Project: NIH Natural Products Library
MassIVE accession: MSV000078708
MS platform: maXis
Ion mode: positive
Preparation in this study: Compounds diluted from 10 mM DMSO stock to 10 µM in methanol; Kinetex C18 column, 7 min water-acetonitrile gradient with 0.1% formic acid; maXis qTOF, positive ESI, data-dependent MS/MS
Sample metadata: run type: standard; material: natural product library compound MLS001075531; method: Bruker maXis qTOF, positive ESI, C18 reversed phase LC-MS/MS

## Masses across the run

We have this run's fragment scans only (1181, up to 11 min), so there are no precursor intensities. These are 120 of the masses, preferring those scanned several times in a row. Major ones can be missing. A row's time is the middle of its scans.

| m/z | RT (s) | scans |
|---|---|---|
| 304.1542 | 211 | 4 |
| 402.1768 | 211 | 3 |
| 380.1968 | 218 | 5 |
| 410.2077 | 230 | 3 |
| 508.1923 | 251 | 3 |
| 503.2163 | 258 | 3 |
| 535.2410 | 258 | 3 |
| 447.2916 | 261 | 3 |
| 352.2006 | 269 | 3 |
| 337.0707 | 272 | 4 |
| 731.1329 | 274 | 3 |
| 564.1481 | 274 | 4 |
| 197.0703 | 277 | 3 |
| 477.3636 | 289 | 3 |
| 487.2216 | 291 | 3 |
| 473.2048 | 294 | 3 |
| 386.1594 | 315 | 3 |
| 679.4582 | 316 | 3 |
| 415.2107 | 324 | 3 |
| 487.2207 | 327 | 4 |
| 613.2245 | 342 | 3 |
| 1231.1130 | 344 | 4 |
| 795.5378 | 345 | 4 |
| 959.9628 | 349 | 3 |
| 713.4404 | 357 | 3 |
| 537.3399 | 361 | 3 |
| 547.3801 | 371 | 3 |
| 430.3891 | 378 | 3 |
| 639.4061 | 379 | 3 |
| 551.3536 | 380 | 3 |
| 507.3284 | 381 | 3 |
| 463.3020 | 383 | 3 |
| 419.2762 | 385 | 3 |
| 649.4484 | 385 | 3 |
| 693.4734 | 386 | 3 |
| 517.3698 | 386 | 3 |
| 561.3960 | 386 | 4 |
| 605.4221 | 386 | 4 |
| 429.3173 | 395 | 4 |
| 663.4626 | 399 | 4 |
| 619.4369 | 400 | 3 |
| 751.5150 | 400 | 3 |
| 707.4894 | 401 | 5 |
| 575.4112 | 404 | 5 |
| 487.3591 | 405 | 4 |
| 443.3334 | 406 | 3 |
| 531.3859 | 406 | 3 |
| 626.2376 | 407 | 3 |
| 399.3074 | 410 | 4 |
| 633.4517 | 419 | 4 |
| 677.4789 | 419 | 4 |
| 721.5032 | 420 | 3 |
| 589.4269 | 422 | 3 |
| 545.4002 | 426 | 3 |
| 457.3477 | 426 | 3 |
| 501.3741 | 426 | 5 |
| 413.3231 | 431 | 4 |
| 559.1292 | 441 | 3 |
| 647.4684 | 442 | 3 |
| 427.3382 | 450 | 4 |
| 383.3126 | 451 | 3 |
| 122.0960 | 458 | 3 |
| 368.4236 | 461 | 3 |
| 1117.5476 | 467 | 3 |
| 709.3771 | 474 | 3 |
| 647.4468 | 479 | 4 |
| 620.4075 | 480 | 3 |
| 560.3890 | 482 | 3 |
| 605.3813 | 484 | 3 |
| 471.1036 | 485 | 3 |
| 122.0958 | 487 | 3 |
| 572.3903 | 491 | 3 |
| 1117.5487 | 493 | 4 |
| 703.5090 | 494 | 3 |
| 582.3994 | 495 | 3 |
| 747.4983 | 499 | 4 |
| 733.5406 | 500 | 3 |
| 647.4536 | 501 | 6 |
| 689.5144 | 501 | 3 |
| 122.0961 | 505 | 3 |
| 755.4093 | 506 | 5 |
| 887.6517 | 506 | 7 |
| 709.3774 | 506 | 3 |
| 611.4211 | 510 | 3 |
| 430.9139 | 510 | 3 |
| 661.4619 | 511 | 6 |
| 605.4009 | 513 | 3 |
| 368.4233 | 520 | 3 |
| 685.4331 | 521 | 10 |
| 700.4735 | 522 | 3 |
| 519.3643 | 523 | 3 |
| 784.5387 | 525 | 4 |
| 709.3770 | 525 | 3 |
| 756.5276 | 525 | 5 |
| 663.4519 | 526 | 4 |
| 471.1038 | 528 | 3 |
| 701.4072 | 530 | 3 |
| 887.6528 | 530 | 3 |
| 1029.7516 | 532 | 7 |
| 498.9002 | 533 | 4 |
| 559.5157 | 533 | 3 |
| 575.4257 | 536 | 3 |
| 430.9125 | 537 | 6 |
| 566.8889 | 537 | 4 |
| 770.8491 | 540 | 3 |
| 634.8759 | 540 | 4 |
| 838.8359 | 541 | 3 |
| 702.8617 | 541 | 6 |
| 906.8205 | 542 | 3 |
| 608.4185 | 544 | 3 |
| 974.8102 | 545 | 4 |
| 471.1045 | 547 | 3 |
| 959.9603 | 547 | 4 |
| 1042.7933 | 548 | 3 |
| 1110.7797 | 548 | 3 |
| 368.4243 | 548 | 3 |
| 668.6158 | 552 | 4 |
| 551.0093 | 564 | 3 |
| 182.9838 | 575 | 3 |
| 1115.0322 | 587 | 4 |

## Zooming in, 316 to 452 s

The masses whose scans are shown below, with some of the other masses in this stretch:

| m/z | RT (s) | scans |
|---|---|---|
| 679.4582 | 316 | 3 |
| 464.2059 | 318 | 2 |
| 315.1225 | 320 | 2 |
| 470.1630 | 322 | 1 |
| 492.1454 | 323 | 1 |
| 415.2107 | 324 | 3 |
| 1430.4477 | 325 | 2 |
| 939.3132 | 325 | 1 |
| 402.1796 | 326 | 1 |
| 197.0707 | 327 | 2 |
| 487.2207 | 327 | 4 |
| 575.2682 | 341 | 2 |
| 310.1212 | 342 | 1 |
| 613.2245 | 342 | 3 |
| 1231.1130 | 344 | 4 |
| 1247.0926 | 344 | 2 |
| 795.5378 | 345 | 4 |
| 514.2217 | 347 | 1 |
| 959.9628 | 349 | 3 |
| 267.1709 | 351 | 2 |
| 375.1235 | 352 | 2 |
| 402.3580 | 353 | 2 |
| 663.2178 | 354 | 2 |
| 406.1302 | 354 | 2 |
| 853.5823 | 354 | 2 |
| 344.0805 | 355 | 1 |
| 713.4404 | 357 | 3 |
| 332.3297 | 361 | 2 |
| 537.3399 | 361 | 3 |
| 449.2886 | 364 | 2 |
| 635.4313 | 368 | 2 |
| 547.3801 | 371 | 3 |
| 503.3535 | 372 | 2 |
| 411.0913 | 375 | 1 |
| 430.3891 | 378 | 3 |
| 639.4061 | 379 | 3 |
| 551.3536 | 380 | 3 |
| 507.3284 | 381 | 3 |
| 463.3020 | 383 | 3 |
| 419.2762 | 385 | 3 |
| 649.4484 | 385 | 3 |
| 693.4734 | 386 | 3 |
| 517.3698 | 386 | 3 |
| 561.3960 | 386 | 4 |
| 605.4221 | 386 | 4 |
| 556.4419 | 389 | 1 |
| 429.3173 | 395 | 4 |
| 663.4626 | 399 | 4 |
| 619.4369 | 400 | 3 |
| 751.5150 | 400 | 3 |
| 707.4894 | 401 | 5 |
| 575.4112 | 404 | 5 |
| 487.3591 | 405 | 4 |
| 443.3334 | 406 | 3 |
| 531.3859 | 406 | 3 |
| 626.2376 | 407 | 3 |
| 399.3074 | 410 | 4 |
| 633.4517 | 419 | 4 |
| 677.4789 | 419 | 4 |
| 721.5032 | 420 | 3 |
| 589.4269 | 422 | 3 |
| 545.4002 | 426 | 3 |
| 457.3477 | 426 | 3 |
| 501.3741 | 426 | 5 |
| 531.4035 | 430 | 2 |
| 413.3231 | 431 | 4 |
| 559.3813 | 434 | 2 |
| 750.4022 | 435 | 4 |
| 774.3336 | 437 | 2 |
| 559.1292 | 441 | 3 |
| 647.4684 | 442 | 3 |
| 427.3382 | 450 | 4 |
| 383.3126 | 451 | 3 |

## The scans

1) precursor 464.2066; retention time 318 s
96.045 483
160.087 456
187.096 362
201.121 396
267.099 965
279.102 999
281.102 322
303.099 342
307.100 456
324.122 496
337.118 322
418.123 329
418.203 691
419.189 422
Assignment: Tentative composition C27H30NO6+. Confidence 0.59.
Fragment ions:
- m/z 96.045 C5H6NO+
- m/z 187.096 C9H15O4+
- m/z 267.099 C17H15O3+ loss of C10H15NO3
- m/z 279.102 C18H15O3+ loss of C9H15NO3
- m/z 281.102 C14H17O6+ loss of C13H13N
- m/z 307.100 C19H15O4+ loss of C8H15NO2
- m/z 324.122 C19H18NO4+ loss of C8H12O2
- m/z 418.203 C26H28NO4+ loss of CH2O2
- m/z 419.189 C26H27O5+ loss of CH3NO

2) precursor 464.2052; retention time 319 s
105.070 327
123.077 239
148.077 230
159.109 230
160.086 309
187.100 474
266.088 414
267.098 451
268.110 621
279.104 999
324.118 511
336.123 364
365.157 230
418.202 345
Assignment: [M+H]+ of C27H29NO6; a weak lead is CCc1cc2c(-c3ccccc3)cc(=O)oc2cc1OCC(=O)NCC1CCC(C(=O)O)CC1 or something close to it. Confidence 0.57.
Fragment ions:
- m/z 105.070 C8H9+
- m/z 148.077 C9H10NO+
- m/z 279.104 C18H15O3+ loss of C9H15NO3
- m/z 336.123 C20H18NO4+ loss of C7H12O2
- m/z 365.157 C26H21O2+
- m/z 418.202 C26H28NO4+ loss of CH2O2
Chance of each structure for C27H29NO6 [M+H]+:
- CCc1cc2c(-c3ccccc3)cc(=O)oc2cc1OCC(=O)NCC1CCC(C(=O)O)CC1: 43%
- Cc1c(Cc2ccccc2)c(=O)oc2cc(OCC(=O)NCC3CCC(C(=O)O)CC3)ccc12: 12%
- something else: 45%

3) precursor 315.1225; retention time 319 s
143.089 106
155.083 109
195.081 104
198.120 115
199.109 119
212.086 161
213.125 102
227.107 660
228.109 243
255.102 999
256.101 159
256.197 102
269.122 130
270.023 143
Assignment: [M+H]+ of C18H18O5, probably Cc1oc2c(C)c3oc(=O)c(CCC(=O)O)c(C)c3cc2c1C. Confidence 0.71.
Fragment ions:
- m/z 195.081 C14H11O+ loss of C4H8O4
- m/z 227.107 C15H15O2+ loss of C3H4O3
- m/z 255.102 C16H15O3+ (*Cc1c(C)c2cc3c(C)c(C)oc3c(C)c2oc1=O)
Chance of each structure for C18H18O5 [M+H]+:
- Cc1oc2c(C)c3oc(=O)c(CCC(=O)O)c(C)c3cc2c1C: 71%
- something else: 29%

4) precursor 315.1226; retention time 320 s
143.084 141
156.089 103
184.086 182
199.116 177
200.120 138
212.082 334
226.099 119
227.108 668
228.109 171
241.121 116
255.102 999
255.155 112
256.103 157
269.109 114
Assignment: [M+H]+ of C18H18O5, probably Cc1oc2c(C)c3oc(=O)c(CCC(=O)O)c(C)c3cc2c1C. Confidence 0.71.
Fragment ions:
- m/z 227.108 C15H15O2+ loss of C3H4O3
- m/z 241.121 C16H17O2+ loss of C2H2O3
- m/z 255.102 C16H15O3+ (*Cc1c(C)c2cc3c(C)c(C)oc3c(C)c2oc1=O)
Chance of each structure for C18H18O5 [M+H]+:
- Cc1oc2c(C)c3oc(=O)c(CCC(=O)O)c(C)c3cc2c1C: 71%
- something else: 29%

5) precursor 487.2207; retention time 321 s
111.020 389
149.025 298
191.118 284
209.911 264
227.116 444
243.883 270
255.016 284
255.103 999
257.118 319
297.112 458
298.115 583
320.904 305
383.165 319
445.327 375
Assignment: Tentative composition C29H31N2O5+. Confidence 0.81.
Fragment ions:
- m/z 111.020 C4H3N2O2+
- m/z 149.025 C8H5O3+
- m/z 191.118 C11H15N2O+
- m/z 255.103 C16H15O3+
- m/z 257.118 C16H17O3+
- m/z 297.112 C18H17O4+ loss of C11H14N2O

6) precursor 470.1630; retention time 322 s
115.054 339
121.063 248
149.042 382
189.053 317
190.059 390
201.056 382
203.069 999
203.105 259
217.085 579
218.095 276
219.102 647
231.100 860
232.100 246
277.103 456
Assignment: C25H27NO6S, [M+H]+: C(=O)(COc1cc(C)cc2oc(=O)cc(CCC)c12)NC(CSCc1ccccc1)C(=O)O or an isomer (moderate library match).
Fragment ions:
- m/z 115.054 C9H7+
- m/z 149.042 C9H9S+
- m/z 189.053 C11H9O3+
- m/z 203.069 C12H11O3+
- m/z 203.105 C13H15O2+
- m/z 217.085 C13H13O3+
- m/z 219.102 C13H15O3+
- m/z 231.100 C14H15O3+

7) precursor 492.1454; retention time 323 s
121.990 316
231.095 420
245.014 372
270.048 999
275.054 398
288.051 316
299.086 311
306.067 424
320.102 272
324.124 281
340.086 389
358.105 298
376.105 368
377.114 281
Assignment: Elutes with scan 6, and together they fit one molecule, C25H27NO6S, as [M+H]+ there and [M+Na]+ here. Tentatively CCCc1cc(=O)oc2cc(C)cc(OCC(=O)NC(CSCc3ccccc3)C(=O)O)c12 (C25H27NO6S, [M+Na]+). Another ion of the same compound would help confirm this. Confidence 0.64.
Fragment ions:
- m/z 121.990 C2H4NO3S+
- m/z 245.014 C9H9O6S+
- m/z 376.105 C22H18NO3S+

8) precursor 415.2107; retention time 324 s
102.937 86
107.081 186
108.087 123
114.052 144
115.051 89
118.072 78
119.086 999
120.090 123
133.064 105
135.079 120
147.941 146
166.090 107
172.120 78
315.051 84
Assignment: [M+Na]+ of C22H32O6; a weak lead is CC(=O)OCC(=CC(=O)O)CCC1C(C=O)=CC(O)C2C(C)(C)CCCC12C or something close to it. A better scan would help confirm this. Confidence 0.54.
Fragment ions:
- m/z 119.086 C9H11+
- m/z 135.079 C7H12NaO+
Chance of each structure for C22H32O6 [M+Na]+:
- CC(=O)OCC(=CC(=O)O)CCC1C(C=O)=CC(O)C2C(C)(C)CCCC12C: 36%
- something else: 64%

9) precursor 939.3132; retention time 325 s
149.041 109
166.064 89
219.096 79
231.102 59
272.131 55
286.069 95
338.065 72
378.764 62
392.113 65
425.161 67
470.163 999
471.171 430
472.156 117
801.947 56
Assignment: Elutes with scan 6, and together they fit one molecule, C25H27NO6S, as [M+H]+ there and [2M+H]+ here. [2M+H]+ of C25H27NO6S; a weak lead is CCCc1cc(=O)oc2cc(C)cc(OCC(=O)NC(CSCc3ccccc3)C(=O)O)c12 or something close to it. Another ion of the same compound would help confirm this. Confidence 0.53.
Fragment ions:
- m/z 149.041 C9H9S+
- m/z 166.064 C12H8N+
- m/z 231.102 C14H15O3+

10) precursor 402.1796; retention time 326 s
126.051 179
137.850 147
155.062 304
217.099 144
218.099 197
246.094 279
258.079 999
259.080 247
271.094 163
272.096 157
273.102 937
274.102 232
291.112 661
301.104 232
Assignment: [M+H]+ of C24H23N3O3; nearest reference COc1ccccc1-c1nc(C(=O)NCC2CCCO2)cc2c1[nH]c1ccccc12, or a close isomer.
Fragment ions:
- m/z 155.062 C10H7N2+
- m/z 218.099 C16H12N+ loss of C8H12N2O3
- m/z 246.094 C17H12NO+ loss of C7H12N2O2
- m/z 273.102 C18H13N2O+ loss of C6H11NO2
- m/z 291.112 C18H15N2O2+ loss of C6H9NO

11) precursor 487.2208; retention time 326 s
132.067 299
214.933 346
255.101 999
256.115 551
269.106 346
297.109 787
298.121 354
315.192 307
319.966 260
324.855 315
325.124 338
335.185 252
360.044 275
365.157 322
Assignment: The ion is C29H31N2O5+. A better scan would help confirm this. Confidence 0.93.
Fragment ions:
- m/z 132.067 C5H10NO3+
- m/z 255.101 C16H15O3+
- m/z 256.115 C19H14N+
- m/z 269.106 C19H13N2+
- m/z 297.109 C18H17O4+ loss of C11H14N2O
- m/z 325.124 C23H17O2+ loss of C6H14N2O3
- m/z 365.157 C26H21O2+ loss of C3H10N2O3

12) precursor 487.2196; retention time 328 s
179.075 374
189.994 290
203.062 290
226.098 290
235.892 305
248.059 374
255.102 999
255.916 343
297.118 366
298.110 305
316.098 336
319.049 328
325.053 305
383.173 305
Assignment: The ion is C29H31N2O5+. A better scan would help confirm this. Confidence 0.93.
Fragment ions:
- m/z 255.102 C16H15O3+
- m/z 298.110 C17H16NO4+ loss of C12H15NO
- m/z 316.098 C20H14NO3+ loss of C9H17NO2

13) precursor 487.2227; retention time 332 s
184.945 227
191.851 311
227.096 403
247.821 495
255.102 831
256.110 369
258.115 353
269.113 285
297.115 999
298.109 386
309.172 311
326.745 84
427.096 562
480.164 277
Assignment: Tentatively Cc1oc2c(C)c3oc(=O)c(CCC(=O)N4CC5CC(C4)c4cccc(=O)n4C5)c(C)c3cc2c1C (C29H30N2O5, [M+H]+). Confidence 0.57. Class: Coumarins and derivatives.
Fragment ions:
- m/z 255.102 C16H15O3+
- m/z 258.115 C15H16NO3+
- m/z 269.113 C12H17N2O5+
- m/z 297.115 C18H17O4+ loss of C11H14N2O
- m/z 298.109 C17H16NO4+ loss of C12H15NO
- m/z 309.172 C17H25O5+ loss of C12H6N2
Chance of each structure for C29H30N2O5 [M+H]+:
- Cc1oc2c(C)c3oc(=O)c(CCC(=O)N4CC5CC(C4)c4cccc(=O)n4C5)c(C)c3cc2c1C: 57%
- COc1ccc2[nH]cc(CCNC(=O)CCc3c(C)c4cc5c(C)c(C)oc5c(C)c4oc3=O)c2c1: 3%
- something else: 40%

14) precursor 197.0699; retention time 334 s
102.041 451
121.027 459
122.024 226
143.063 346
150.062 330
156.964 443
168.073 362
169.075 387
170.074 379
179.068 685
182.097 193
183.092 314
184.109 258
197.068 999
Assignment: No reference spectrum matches. No formula scored well. Losses from the precursor: CO to 169.075.

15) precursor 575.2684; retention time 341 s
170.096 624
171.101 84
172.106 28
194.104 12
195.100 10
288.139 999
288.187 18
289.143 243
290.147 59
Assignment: Tentatively Acetamide, N,N,2-triphenyl-, O=C(Cc1ccccc1)N(c1ccccc1)c1ccccc1 (C20H17NO, [2M+H]+). Another ion of the same compound would help confirm this. Confidence 0.66.
Fragment ions:
- m/z 170.096 C12H12N+
- m/z 288.139 C20H18NO+

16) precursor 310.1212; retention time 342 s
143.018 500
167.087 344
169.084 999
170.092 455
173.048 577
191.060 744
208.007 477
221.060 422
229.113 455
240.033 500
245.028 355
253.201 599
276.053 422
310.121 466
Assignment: Appears at about the same time as scan 15, and together they fit one molecule, C20H17NO, as [2M+H]+ there and [M+Na]+ here. The ion is then C20H17NNaO+.

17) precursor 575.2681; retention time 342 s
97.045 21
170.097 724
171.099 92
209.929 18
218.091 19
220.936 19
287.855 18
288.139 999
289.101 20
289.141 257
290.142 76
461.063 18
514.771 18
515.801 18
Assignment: Tentatively Acetamide, N,N,2-triphenyl-, O=C(Cc1ccccc1)N(c1ccccc1)c1ccccc1 (C20H17NO, [2M+H]+). Another ion of the same compound would help confirm this. Confidence 0.53.
Fragment ions:
- m/z 170.097 C12H12N+
- m/z 288.139 C20H18NO+

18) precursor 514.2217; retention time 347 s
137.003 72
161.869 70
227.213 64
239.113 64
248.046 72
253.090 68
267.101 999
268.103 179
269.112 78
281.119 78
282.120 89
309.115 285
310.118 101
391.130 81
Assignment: The ion is C31H32NO6+. Confidence 0.98.
Fragment ions:
- m/z 267.101 C17H15O3+
- m/z 281.119 C18H17O3+
- m/z 309.115 C19H17O4+

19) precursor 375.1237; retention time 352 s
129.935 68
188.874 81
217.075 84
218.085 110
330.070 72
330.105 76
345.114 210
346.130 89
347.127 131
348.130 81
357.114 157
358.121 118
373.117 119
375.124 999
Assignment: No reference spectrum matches. No formula scored well. Losses from the precursor: H2O to 357.114, CH2O to 345.114, CH3NO to 330.105, C2H7N to 330.070.

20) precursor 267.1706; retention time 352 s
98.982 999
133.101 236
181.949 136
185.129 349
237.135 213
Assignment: The ion is C12H28O4P+. A better scan would help confirm this. Some main peaks are unassigned, so the spectrum may be mixed.

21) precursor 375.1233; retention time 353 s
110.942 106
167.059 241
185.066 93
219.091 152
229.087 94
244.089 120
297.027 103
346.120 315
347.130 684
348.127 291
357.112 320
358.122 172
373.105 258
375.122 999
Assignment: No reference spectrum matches. No formula scored well. Losses from the precursor: H2O to 357.112, CO to 347.130.

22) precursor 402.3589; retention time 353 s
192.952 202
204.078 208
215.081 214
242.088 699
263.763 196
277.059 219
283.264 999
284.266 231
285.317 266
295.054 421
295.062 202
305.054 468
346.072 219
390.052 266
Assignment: Tentative composition C23H48NO4+. A better scan would help confirm this. Some main peaks are unassigned, so the spectrum may be mixed.

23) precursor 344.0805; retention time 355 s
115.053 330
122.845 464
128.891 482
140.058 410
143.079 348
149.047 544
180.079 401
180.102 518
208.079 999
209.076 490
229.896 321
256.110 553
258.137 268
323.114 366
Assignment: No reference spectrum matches. No formula scored well.

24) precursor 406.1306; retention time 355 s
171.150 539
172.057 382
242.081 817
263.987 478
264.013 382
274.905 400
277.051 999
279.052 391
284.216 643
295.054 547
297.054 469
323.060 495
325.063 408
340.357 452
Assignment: Tentative composition C23H21ClN3O2+. Some main peaks are unassigned, so the spectrum may be mixed.

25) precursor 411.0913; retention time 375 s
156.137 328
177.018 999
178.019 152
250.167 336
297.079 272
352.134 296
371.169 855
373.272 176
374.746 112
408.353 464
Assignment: Tentative composition C23H17ClN2NaO2+. Another ion of the same compound would help confirm this. Some main peaks are unassigned, so the spectrum may be mixed.

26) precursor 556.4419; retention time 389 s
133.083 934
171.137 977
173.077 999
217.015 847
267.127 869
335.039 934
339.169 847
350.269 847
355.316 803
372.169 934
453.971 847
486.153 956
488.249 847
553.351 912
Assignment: Tentative composition C28H62NO9+. Some main peaks are unassigned, so the spectrum may be mixed.

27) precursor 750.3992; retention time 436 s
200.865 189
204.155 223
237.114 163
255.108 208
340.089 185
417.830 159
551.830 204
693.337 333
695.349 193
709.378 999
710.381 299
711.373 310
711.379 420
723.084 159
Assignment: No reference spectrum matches. Formula candidates: C46H56NO8+ 0.10.

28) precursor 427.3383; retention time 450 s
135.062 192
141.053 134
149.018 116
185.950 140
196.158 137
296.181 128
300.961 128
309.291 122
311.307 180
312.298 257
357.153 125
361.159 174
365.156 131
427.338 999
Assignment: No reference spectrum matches. No formula scored well.

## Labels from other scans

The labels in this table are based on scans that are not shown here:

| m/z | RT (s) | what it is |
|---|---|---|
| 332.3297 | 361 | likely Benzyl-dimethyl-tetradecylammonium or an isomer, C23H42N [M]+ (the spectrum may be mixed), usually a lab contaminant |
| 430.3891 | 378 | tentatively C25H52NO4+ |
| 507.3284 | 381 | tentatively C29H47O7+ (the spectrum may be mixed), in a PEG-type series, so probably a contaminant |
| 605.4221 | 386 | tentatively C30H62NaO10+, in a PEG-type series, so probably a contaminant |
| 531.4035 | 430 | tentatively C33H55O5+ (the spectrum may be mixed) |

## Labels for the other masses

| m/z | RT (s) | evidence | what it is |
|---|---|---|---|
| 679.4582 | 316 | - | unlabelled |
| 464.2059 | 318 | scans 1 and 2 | tentatively CCc1cc2c(-c3ccccc3)cc(=O)oc2cc1OCC(=O)NCC1CCC(C(=O)O)CC1 or an isomer, C27H29NO6 [M+H]+ |
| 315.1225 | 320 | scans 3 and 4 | likely Cc1oc2c(C)c3oc(=O)c(CCC(=O)O)c(C)c3cc2c1C, C18H18O5 [M+H]+ |
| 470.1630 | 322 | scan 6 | tentatively CCCc1cc(=O)oc2cc(C)cc(OCC(=O)NC(CSCc3ccccc3)C(=O)O)c12 or an isomer, C25H27NO6S [M+H]+ |
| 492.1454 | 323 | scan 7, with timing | probably [M+Na]+ of the molecule that gives 470.1630 (C25H27NO6S) |
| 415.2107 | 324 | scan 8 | tentatively CC(=O)OCC(=CC(=O)O)CCC1C(C=O)=CC(O)C2C(C)(C)CCCC12C or an isomer, C22H32O6 [M+Na]+ |
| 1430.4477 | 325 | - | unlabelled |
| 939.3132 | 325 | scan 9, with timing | probably [2M+H]+ of the molecule that gives 470.1630 (C25H27NO6S) |
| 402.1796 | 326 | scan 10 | tentatively COc1ccccc1-c1nc(C(=O)NCC2CCCO2)cc2c1[nH]c1ccccc12 or an isomer, C24H23N3O3 [M+H]+ |
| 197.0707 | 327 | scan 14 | unlabelled |
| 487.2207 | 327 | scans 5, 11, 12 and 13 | tentatively Cc1oc2c(C)c3oc(=O)c(CCC(=O)N4CC5CC(C4)c4cccc(=O)n4C5)c(C)c3cc2c1C, C29H30N2O5 [M+H]+ |
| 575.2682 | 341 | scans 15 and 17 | tentatively Acetamide, N,N,2-triphenyl-, C20H17NO [2M+H]+ |
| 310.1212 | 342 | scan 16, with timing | probably [M+Na]+ of the molecule that gives 575.2682 (tentatively Acetamide, N,N,2-triphenyl-) |
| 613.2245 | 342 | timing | probably [2M+K]+ of the molecule that gives 575.2682 (tentatively Acetamide, N,N,2-triphenyl-) |
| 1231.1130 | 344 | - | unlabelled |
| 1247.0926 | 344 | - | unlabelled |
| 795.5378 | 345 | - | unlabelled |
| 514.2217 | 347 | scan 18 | C31H32NO6+ |
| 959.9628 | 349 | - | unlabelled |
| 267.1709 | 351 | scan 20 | probably C12H28O4P+ (the spectrum may be mixed) |
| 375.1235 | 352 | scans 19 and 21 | unlabelled |
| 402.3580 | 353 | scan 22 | tentatively C23H48NO4+ (the spectrum may be mixed) |
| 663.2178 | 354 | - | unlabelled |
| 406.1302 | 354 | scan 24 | tentatively C23H21ClN3O2+ (the spectrum may be mixed) |
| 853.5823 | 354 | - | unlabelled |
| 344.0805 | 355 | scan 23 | unlabelled |
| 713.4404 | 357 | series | likely a PEG-type polymer or detergent, one of a series with steps of C2H4O |
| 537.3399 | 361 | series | likely a PEG-type polymer or detergent, one of a series with steps of C2H4O |
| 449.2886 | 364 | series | likely a PEG-type polymer or detergent, one of a series with steps of C2H4O |
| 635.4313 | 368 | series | likely a PEG-type polymer or detergent, one of a series with steps of C2H4O |
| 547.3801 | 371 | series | likely a PEG-type polymer or detergent, one of a series with steps of C2H4O |
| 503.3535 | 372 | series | likely a PEG-type polymer or detergent, one of a series with steps of C2H4O |
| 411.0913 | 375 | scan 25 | tentatively C23H17ClN2NaO2+ (the spectrum may be mixed) |
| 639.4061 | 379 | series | likely a PEG-type polymer or detergent, one of a series with steps of C2H4O |
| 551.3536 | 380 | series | likely a PEG-type polymer or detergent, one of a series with steps of C2H4O |
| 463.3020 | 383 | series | likely a PEG-type polymer or detergent, one of a series with steps of C2H4O |
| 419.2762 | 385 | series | likely a PEG-type polymer or detergent, one of a series with steps of C2H4O |
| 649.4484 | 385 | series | likely a PEG-type polymer or detergent, one of a series with steps of C2H4O |
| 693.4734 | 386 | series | likely a PEG-type polymer or detergent, one of a series with steps of C2H4O |
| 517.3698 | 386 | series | likely a PEG-type polymer or detergent, one of a series with steps of C2H4O |
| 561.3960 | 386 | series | likely a PEG-type polymer or detergent, one of a series with steps of C2H4O |
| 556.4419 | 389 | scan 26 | tentatively C28H62NO9+ (the spectrum may be mixed) |
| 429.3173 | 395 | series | likely a PEG-type polymer or detergent, one of a series with steps of C2H4O |
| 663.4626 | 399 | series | likely a PEG-type polymer or detergent, one of a series with steps of C2H4O |
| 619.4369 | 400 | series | likely a PEG-type polymer or detergent, one of a series with steps of C2H4O |
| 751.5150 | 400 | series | likely a PEG-type polymer or detergent, one of a series with steps of C2H4O |
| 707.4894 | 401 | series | likely a PEG-type polymer or detergent, one of a series with steps of C2H4O |
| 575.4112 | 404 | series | likely a PEG-type polymer or detergent, one of a series with steps of C2H4O |
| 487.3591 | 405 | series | likely a PEG-type polymer or detergent, one of a series with steps of C2H4O |
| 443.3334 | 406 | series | likely a PEG-type polymer or detergent, one of a series with steps of C2H4O |
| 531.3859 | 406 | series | likely a PEG-type polymer or detergent, one of a series with steps of C2H4O |
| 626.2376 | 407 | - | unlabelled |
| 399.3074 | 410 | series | likely a PEG-type polymer or detergent, one of a series with steps of C2H4O |
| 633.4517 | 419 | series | likely a PEG-type polymer or detergent, one of a series with steps of C2H4O |
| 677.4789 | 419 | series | likely a PEG-type polymer or detergent, one of a series with steps of C2H4O |
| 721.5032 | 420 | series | likely a PEG-type polymer or detergent, one of a series with steps of C2H4O |
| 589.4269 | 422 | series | likely a PEG-type polymer or detergent, one of a series with steps of C2H4O |
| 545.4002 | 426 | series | likely a PEG-type polymer or detergent, one of a series with steps of C2H4O |
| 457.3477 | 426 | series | likely a PEG-type polymer or detergent, one of a series with steps of C2H4O |
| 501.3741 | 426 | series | likely a PEG-type polymer or detergent, one of a series with steps of C2H4O |
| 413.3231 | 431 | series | likely a PEG-type polymer or detergent, one of a series with steps of C2H4O |
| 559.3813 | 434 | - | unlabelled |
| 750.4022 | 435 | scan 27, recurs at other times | unlabelled (perhaps background, or a peak's tail) |
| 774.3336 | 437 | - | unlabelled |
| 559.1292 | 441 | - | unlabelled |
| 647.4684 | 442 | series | likely a PEG-type polymer or detergent, one of a series with steps of C2H4O |
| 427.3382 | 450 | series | likely a PEG-type polymer or detergent, one of a series with steps of C2H4O |
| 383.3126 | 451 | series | likely a PEG-type polymer or detergent, one of a series with steps of C2H4O |

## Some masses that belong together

- At 322 s, 3 masses probably come from one molecule, tentatively CCCc1cc(=O)oc2cc(C)cc(OCC(=O)NC(CSCc3ccccc3)C(=O)O)c12 or an isomer (C25H27NO6S): 470.1630 [M+H]+, 492.1454 [M+Na]+ and 939.3132 [2M+H]+.
- At 341 s, 3 masses probably come from one molecule, tentatively Acetamide, N,N,2-triphenyl- (C20H17NO): 575.2682 [2M+H]+, 310.1212 [M+Na]+ and 613.2245 [2M+K]+.